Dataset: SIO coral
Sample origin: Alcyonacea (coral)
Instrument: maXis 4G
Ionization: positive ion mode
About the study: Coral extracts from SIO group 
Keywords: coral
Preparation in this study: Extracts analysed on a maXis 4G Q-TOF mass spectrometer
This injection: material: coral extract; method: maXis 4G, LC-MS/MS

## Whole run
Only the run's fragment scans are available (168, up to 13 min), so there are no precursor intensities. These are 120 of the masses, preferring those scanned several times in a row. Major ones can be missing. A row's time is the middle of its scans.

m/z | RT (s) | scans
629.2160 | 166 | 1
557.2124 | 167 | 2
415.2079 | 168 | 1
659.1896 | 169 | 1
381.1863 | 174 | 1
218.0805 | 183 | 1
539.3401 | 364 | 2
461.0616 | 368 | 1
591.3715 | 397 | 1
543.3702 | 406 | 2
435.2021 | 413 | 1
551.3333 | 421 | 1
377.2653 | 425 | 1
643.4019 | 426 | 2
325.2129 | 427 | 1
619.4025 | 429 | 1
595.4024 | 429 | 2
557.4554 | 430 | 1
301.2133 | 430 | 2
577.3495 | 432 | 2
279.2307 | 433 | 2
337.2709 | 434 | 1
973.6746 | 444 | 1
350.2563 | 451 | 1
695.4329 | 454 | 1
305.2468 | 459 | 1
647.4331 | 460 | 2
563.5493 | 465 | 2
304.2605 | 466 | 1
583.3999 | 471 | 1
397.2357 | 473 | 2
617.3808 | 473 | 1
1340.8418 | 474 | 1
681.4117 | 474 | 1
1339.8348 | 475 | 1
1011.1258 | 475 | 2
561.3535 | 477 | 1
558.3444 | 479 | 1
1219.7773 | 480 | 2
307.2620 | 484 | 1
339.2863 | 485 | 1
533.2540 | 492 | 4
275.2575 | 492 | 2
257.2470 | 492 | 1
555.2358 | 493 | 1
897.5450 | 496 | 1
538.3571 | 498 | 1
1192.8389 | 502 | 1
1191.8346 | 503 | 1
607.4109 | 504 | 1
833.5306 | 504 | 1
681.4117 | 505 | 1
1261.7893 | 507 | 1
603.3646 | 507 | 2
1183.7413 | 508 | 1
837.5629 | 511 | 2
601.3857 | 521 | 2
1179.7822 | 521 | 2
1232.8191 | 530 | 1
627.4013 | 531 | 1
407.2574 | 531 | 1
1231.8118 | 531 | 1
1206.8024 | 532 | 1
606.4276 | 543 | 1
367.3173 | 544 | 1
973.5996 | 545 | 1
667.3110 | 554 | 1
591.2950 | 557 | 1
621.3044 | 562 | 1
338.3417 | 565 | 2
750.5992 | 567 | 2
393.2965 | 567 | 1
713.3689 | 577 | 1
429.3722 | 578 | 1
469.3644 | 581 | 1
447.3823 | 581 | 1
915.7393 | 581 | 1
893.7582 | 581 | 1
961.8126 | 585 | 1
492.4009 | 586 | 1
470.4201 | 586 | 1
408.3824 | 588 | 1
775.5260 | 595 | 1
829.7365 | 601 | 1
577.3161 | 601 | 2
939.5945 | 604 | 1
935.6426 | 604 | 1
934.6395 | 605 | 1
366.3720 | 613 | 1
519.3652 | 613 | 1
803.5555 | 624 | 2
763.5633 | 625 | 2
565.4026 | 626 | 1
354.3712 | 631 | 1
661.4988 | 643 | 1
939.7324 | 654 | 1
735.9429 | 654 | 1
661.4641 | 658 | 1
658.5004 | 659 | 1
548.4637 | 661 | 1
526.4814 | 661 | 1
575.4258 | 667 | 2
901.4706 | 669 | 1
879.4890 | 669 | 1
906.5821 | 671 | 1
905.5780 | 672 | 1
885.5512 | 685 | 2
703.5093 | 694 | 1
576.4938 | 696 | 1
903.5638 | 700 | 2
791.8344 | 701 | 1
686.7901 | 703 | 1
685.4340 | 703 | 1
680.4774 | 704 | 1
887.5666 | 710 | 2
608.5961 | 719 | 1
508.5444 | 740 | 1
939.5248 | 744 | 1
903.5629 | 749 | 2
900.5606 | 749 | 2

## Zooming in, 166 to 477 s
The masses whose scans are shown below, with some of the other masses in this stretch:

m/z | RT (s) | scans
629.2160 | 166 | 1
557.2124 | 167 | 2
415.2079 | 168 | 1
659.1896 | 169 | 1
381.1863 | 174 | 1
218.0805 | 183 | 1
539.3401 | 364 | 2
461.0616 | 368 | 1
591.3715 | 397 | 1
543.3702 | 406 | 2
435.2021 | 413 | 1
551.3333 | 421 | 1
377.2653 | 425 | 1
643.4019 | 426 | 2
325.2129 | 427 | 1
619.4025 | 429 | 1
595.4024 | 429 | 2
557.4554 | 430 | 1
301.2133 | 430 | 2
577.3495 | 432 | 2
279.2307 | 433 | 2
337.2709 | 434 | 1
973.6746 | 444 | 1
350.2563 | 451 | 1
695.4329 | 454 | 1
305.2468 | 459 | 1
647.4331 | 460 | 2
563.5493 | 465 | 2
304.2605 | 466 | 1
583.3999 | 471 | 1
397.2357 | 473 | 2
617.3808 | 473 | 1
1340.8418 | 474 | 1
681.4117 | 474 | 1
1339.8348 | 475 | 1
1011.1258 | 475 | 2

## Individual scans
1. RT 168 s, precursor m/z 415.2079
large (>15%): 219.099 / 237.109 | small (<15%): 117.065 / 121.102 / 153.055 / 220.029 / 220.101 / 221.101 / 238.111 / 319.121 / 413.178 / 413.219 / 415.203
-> Composition C22H32NaO6+; not identified further.
Assigned peaks: m/z 219.099 C11H16NaO3+; m/z 237.109 C11H18NaO4+; m/z 415.203 precursor

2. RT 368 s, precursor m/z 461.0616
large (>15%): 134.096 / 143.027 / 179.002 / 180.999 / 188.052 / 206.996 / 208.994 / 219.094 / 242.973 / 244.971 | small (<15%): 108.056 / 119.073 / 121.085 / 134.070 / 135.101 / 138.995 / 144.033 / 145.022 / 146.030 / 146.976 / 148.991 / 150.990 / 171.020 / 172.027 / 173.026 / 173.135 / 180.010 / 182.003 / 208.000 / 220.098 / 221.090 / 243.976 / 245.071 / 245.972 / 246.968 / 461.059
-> [M+H]+ of C20H23Cl3N2O2S, probably Barbamide, COC(=CC(=O)N(C)C(Cc1ccccc1)c1nccs1)CC(C)C(Cl)(Cl)Cl.
Structure candidates for C20H23Cl3N2O2S [M+H]+, most likely first: Barbamide, COC(=CC(=O)N(C)C(Cc1ccccc1)c1nccs1)CC(C)C(Cl)(Cl)Cl (74%); not listed (26%)
Assigned peaks: m/z 134.096 C9H12N+; m/z 143.027 C5H7N2OS+; m/z 146.976 C6H5Cl2+; m/z 148.991 C6H7Cl2+; m/z 171.020 C8H8ClO2+; m/z 188.052 C11H10NS+; m/z 206.996 C9H4ClN2O2+; m/z 461.059 precursor

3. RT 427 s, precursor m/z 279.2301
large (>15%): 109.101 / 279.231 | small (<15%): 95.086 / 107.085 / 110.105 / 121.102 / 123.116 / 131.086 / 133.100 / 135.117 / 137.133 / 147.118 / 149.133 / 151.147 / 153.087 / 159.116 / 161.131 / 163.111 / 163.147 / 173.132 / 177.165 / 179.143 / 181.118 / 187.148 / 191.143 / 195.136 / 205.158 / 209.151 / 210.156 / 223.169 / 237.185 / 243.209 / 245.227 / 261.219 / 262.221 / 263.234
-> Composition C18H31O2+; not identified further.
Assigned peaks: m/z 95.086 C7H11+; m/z 107.085 C8H11+; m/z 109.101 C8H13+; m/z 123.116 C9H15+; m/z 131.086 C10H11+; m/z 133.100 C10H13+; m/z 135.117 C10H15+; m/z 137.133 C10H17+; m/z 151.147 C11H19+; m/z 163.111 C11H15O+; m/z 163.147 C12H19+; m/z 179.143 C12H19O+; m/z 191.143 C13H19O+; m/z 205.158 C14H21O+; m/z 223.169 C14H23O2+; m/z 237.185 C15H25O2+; m/z 243.209 C18H27+; m/z 279.231 precursor

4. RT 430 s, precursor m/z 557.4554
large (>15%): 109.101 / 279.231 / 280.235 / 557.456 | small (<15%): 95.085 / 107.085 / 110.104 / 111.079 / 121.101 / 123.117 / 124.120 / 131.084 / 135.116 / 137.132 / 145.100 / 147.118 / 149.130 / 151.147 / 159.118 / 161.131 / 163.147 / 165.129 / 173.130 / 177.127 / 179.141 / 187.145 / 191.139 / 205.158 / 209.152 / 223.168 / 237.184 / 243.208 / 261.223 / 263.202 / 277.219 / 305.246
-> Composition C36H61O4+; not identified further.
Assigned peaks: m/z 95.085 C7H11+; m/z 107.085 C8H11+; m/z 109.101 C8H13+; m/z 121.101 C9H13+; m/z 123.117 C9H15+; m/z 135.116 C10H15+; m/z 137.132 C10H17+; m/z 145.100 C11H13+; m/z 161.131 C12H17+; m/z 177.127 C12H17O+; m/z 205.158 C14H21O+; m/z 223.168 C14H23O2+; m/z 237.184 C15H25O2+; m/z 279.231 C18H31O2+; m/z 557.456 precursor

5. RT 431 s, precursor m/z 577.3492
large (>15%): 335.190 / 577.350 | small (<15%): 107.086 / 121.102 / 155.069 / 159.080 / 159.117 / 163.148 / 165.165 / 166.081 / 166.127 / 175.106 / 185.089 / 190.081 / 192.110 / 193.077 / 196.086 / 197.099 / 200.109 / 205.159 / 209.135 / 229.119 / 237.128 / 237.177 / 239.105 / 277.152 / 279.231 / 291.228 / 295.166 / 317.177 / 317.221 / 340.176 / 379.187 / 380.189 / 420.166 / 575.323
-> Small ions: 163.148 C12H19+, 159.117 C12H15+, 107.086 C8H11+.

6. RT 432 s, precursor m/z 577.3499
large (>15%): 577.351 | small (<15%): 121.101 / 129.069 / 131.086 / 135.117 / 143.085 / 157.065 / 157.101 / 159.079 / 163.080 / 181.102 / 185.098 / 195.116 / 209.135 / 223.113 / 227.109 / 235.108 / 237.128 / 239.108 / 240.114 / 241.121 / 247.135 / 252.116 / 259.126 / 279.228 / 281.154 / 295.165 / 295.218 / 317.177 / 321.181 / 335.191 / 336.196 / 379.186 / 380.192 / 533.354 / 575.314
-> Small ions: 157.101 C12H13+, 143.085 C11H11+, 135.117 C10H15+, 131.086 C10H11+, 129.069 C10H9+, 121.101 C9H13+.

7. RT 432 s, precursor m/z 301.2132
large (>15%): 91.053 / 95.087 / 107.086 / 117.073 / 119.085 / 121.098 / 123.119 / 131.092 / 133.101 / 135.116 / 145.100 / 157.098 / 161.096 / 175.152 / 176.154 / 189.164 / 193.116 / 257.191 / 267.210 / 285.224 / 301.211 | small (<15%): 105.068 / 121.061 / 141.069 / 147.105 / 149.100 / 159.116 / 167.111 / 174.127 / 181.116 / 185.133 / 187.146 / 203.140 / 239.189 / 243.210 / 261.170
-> Tentative composition C18H30NaO2+.

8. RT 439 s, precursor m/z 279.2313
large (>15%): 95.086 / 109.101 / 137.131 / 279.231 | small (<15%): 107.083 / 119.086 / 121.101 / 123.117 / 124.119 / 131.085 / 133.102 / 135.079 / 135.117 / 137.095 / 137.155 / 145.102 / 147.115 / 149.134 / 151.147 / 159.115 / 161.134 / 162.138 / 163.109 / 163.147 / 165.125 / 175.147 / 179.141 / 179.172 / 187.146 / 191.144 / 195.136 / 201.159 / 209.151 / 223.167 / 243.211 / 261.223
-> Composition C18H31O2+; not identified further. A better scan would help confirm this.

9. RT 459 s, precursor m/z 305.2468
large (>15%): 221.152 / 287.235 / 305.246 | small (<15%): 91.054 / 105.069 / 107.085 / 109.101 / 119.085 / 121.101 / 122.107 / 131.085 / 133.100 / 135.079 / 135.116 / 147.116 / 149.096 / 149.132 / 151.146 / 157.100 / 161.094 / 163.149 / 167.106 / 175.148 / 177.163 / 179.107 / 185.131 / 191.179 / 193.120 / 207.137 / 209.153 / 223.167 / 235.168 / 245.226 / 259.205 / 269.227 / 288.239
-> Level 3: C20H32O2 | [M+H]+ | FA 20:4 or isomer.
Assigned peaks: m/z 105.069 C8H9+; m/z 107.085 C8H11+; m/z 109.101 C8H13+; m/z 119.085 C9H11+; m/z 121.101 C9H13+; m/z 131.085 C10H11+; m/z 133.100 C10H13+; m/z 135.116 C10H15+; m/z 147.116 C11H15+; m/z 149.096 C10H13O+; m/z 149.132 C11H17+; m/z 167.106 C10H15O2+; m/z 175.148 C13H19+; m/z 177.163 C13H21+; m/z 179.107 C11H15O2+; m/z 191.179 C14H23+; m/z 207.137 C13H19O2+; m/z 221.152 C14H21O2+; m/z 235.168 C15H23O2+; m/z 245.226 C18H29+; m/z 259.205 C18H27O+; m/z 287.235 C20H31O+; m/z 305.246 precursor

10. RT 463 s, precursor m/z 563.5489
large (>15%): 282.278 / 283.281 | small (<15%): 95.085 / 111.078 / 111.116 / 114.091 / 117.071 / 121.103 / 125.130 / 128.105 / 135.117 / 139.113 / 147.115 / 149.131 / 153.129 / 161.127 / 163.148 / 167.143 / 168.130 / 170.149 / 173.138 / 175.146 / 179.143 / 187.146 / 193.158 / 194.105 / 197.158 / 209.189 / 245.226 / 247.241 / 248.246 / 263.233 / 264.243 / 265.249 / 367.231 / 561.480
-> Tentatively the lipid FA 18:1 amide (C18H35NO, [2M+H]+). This ion alone may not settle the call.
Assigned peaks: m/z 95.085 C7H11+; m/z 135.117 C10H15+; m/z 149.131 C11H17+; m/z 161.127 C7H17N2O2+; m/z 163.148 C12H19+; m/z 193.158 C13H21O+; m/z 209.189 C14H25O+; m/z 245.226 C18H29+; m/z 247.241 C18H31+; m/z 282.278 C18H36NO+

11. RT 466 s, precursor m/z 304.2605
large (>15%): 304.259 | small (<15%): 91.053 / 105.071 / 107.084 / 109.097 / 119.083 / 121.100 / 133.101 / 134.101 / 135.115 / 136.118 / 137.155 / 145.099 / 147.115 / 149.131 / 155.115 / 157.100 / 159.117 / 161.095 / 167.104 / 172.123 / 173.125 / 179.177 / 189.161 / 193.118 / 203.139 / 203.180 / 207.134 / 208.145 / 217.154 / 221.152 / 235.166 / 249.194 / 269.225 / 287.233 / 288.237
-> Elutes with scan 10, and together they fit one molecule, C18H35NO, as [2M+H]+ there and [M+Na]+ here. The ion is then C18H35NNaO+.

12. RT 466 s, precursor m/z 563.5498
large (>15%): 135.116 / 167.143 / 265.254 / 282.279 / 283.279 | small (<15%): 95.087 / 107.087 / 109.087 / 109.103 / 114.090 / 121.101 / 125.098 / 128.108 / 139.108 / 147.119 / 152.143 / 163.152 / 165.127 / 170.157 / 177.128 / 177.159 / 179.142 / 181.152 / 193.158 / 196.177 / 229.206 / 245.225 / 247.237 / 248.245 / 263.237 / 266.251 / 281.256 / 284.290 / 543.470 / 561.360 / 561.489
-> Tentative composition C36H71N2O2+.
Assigned peaks: m/z 114.090 C6H12NO+; m/z 121.101 C9H13+; m/z 135.116 C10H15+; m/z 152.143 C10H18N+; m/z 165.127 C11H17O+; m/z 167.143 C11H19O+; m/z 177.128 C12H17O+; m/z 177.159 C8H21N2O2+; m/z 179.142 C12H19O+; m/z 193.158 C13H21O+; m/z 245.225 C18H29+; m/z 247.237 C13H31N2O2+; m/z 263.237 C18H31O+; m/z 282.279 C18H36NO+

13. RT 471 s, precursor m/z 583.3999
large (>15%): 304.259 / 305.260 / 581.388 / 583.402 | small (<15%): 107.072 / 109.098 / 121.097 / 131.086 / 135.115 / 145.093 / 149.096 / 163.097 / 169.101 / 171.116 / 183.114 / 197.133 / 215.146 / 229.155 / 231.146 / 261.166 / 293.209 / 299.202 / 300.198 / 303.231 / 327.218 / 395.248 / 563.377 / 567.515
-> Small ions: 171.116 C13H15+, 169.101 C13H13+, 149.096 C10H13O+.

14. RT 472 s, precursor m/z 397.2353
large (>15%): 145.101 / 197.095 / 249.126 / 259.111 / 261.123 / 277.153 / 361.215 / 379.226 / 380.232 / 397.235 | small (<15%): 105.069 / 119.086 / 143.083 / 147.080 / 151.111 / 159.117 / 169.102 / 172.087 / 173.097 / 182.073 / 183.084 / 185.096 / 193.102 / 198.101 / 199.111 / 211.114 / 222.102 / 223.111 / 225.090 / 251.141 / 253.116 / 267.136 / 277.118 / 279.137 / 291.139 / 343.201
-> Tentative composition C25H33O4+.
Assigned peaks: m/z 105.069 C8H9+; m/z 119.086 C9H11+; m/z 145.101 C11H13+; m/z 147.080 C10H11O+; m/z 151.111 C10H15O+; m/z 159.117 C12H15+; m/z 172.087 C12H12O+•; m/z 182.073 C13H10O+•; m/z 185.096 C13H13O+; m/z 197.095 C14H13O+; m/z 199.111 C14H15O+; m/z 223.111 C16H15O+; m/z 225.090 C15H13O2+; m/z 249.126 C18H17O+; m/z 267.136 C18H19O2+; m/z 279.137 C19H19O2+; m/z 361.215 C25H29O2+; m/z 379.226 C25H31O3+; m/z 397.235 precursor

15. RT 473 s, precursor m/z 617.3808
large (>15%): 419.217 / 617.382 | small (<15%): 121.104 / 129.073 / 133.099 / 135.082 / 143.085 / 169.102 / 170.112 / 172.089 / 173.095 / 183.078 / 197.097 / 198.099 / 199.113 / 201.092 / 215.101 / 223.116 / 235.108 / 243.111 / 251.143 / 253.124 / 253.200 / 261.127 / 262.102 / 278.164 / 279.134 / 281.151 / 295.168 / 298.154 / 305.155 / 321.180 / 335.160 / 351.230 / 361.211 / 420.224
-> Small ions: 143.085 C11H11+.

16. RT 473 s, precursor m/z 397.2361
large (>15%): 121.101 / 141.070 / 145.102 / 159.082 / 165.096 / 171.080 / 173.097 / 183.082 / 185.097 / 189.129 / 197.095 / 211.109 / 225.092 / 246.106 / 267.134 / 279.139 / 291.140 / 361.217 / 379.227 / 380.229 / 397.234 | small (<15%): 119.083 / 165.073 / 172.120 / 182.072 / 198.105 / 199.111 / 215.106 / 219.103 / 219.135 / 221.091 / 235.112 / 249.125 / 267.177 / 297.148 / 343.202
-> Likely formula C25H32O4 ([M+H]+, ion C25H33O4+).

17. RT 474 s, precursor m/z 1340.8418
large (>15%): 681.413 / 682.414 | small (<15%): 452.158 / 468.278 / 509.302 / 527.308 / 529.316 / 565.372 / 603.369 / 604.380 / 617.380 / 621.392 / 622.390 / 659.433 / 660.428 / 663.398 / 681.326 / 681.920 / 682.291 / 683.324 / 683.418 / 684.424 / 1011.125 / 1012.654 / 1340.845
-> Tentative composition C84H116NaO12+. The selected precursor is its M+1 isotope peak.

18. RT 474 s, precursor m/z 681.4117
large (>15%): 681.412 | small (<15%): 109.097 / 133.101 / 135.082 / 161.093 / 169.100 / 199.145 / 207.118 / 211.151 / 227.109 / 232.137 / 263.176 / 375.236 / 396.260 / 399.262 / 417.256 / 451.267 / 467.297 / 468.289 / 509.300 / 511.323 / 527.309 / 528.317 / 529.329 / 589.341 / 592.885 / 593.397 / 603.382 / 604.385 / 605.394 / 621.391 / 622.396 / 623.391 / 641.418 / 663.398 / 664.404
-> Tentative composition C42H58NaO6+.
Structure candidates for C42H58O6 [M+Na]+, most likely first: Fucoxanthin, CC(=O)OC1CC(C)(C)C(=C=CC(C)=CC=CC(C)=CC=CC=C(C)C=CC=C(C)C(=O)CC23OC2(C)CC(O)CC3(C)C)C(C)(O)C1 (25%); not listed (75%)
Assigned peaks: m/z 133.101 C10H13+; m/z 161.093 C9H14NaO+; m/z 169.100 C13H13+; m/z 399.262 C27H36NaO+; m/z 509.300 C33H42NaO3+; m/z 527.309 C33H44NaO4+; m/z 528.317 C33H45NaO4+•; m/z 603.382 C42H51O3+; m/z 604.385 C40H53NaO3+•; m/z 663.398 C42H56NaO5+; m/z 664.404 C42H57NaO5+•; m/z 681.412 precursor

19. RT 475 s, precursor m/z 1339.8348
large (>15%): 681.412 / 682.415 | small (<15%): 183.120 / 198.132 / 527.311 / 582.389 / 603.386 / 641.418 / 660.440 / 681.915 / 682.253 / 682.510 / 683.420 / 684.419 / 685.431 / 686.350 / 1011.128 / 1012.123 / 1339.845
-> Composition C84H116NaO12+; not identified further. Some main peaks are unassigned, so the spectrum may be mixed.

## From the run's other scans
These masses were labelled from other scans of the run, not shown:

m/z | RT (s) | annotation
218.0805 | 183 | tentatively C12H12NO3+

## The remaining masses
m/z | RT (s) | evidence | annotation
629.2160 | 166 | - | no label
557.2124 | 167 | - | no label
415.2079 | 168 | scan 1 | C22H32NaO6+
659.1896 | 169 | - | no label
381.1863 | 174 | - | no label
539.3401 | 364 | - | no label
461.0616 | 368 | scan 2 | likely Barbamide, C20H23Cl3N2O2S [M+H]+
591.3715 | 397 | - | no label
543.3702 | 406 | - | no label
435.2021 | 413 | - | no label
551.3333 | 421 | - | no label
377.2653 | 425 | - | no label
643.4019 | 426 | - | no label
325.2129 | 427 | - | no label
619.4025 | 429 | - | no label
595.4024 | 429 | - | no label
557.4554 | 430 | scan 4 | C36H61O4+
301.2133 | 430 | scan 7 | tentatively C18H30NaO2+
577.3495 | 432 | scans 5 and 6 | no label
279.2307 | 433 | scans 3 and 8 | C18H31O2+
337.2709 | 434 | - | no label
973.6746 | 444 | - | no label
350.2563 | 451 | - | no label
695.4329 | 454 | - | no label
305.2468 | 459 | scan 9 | tentatively FA 20:4 or an isomer, C20H32O2 [M+H]+
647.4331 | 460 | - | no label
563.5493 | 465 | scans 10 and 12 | tentatively FA 18:1 amide, C18H35NO [2M+H]+, usually a lab contaminant
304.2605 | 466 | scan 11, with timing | probably [M+Na]+ of the molecule that gives 563.5493 (tentatively FA 18:1 amide), usually a lab contaminant
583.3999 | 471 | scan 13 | no label
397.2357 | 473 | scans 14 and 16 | probably C25H32O4 [M+H]+
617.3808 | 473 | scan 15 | no label
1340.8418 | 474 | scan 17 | perhaps an isotope peak of C84H116NaO12+
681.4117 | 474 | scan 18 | tentatively C42H58NaO6+
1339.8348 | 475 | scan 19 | probably C84H116NaO12+ (the spectrum may be mixed)
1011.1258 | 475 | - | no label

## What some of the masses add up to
- At 465 s, 2 masses probably come from one molecule, tentatively FA 18:1 amide (C18H35NO), usually a lab contaminant: 563.5493 [2M+H]+ and 304.2605 [M+Na]+.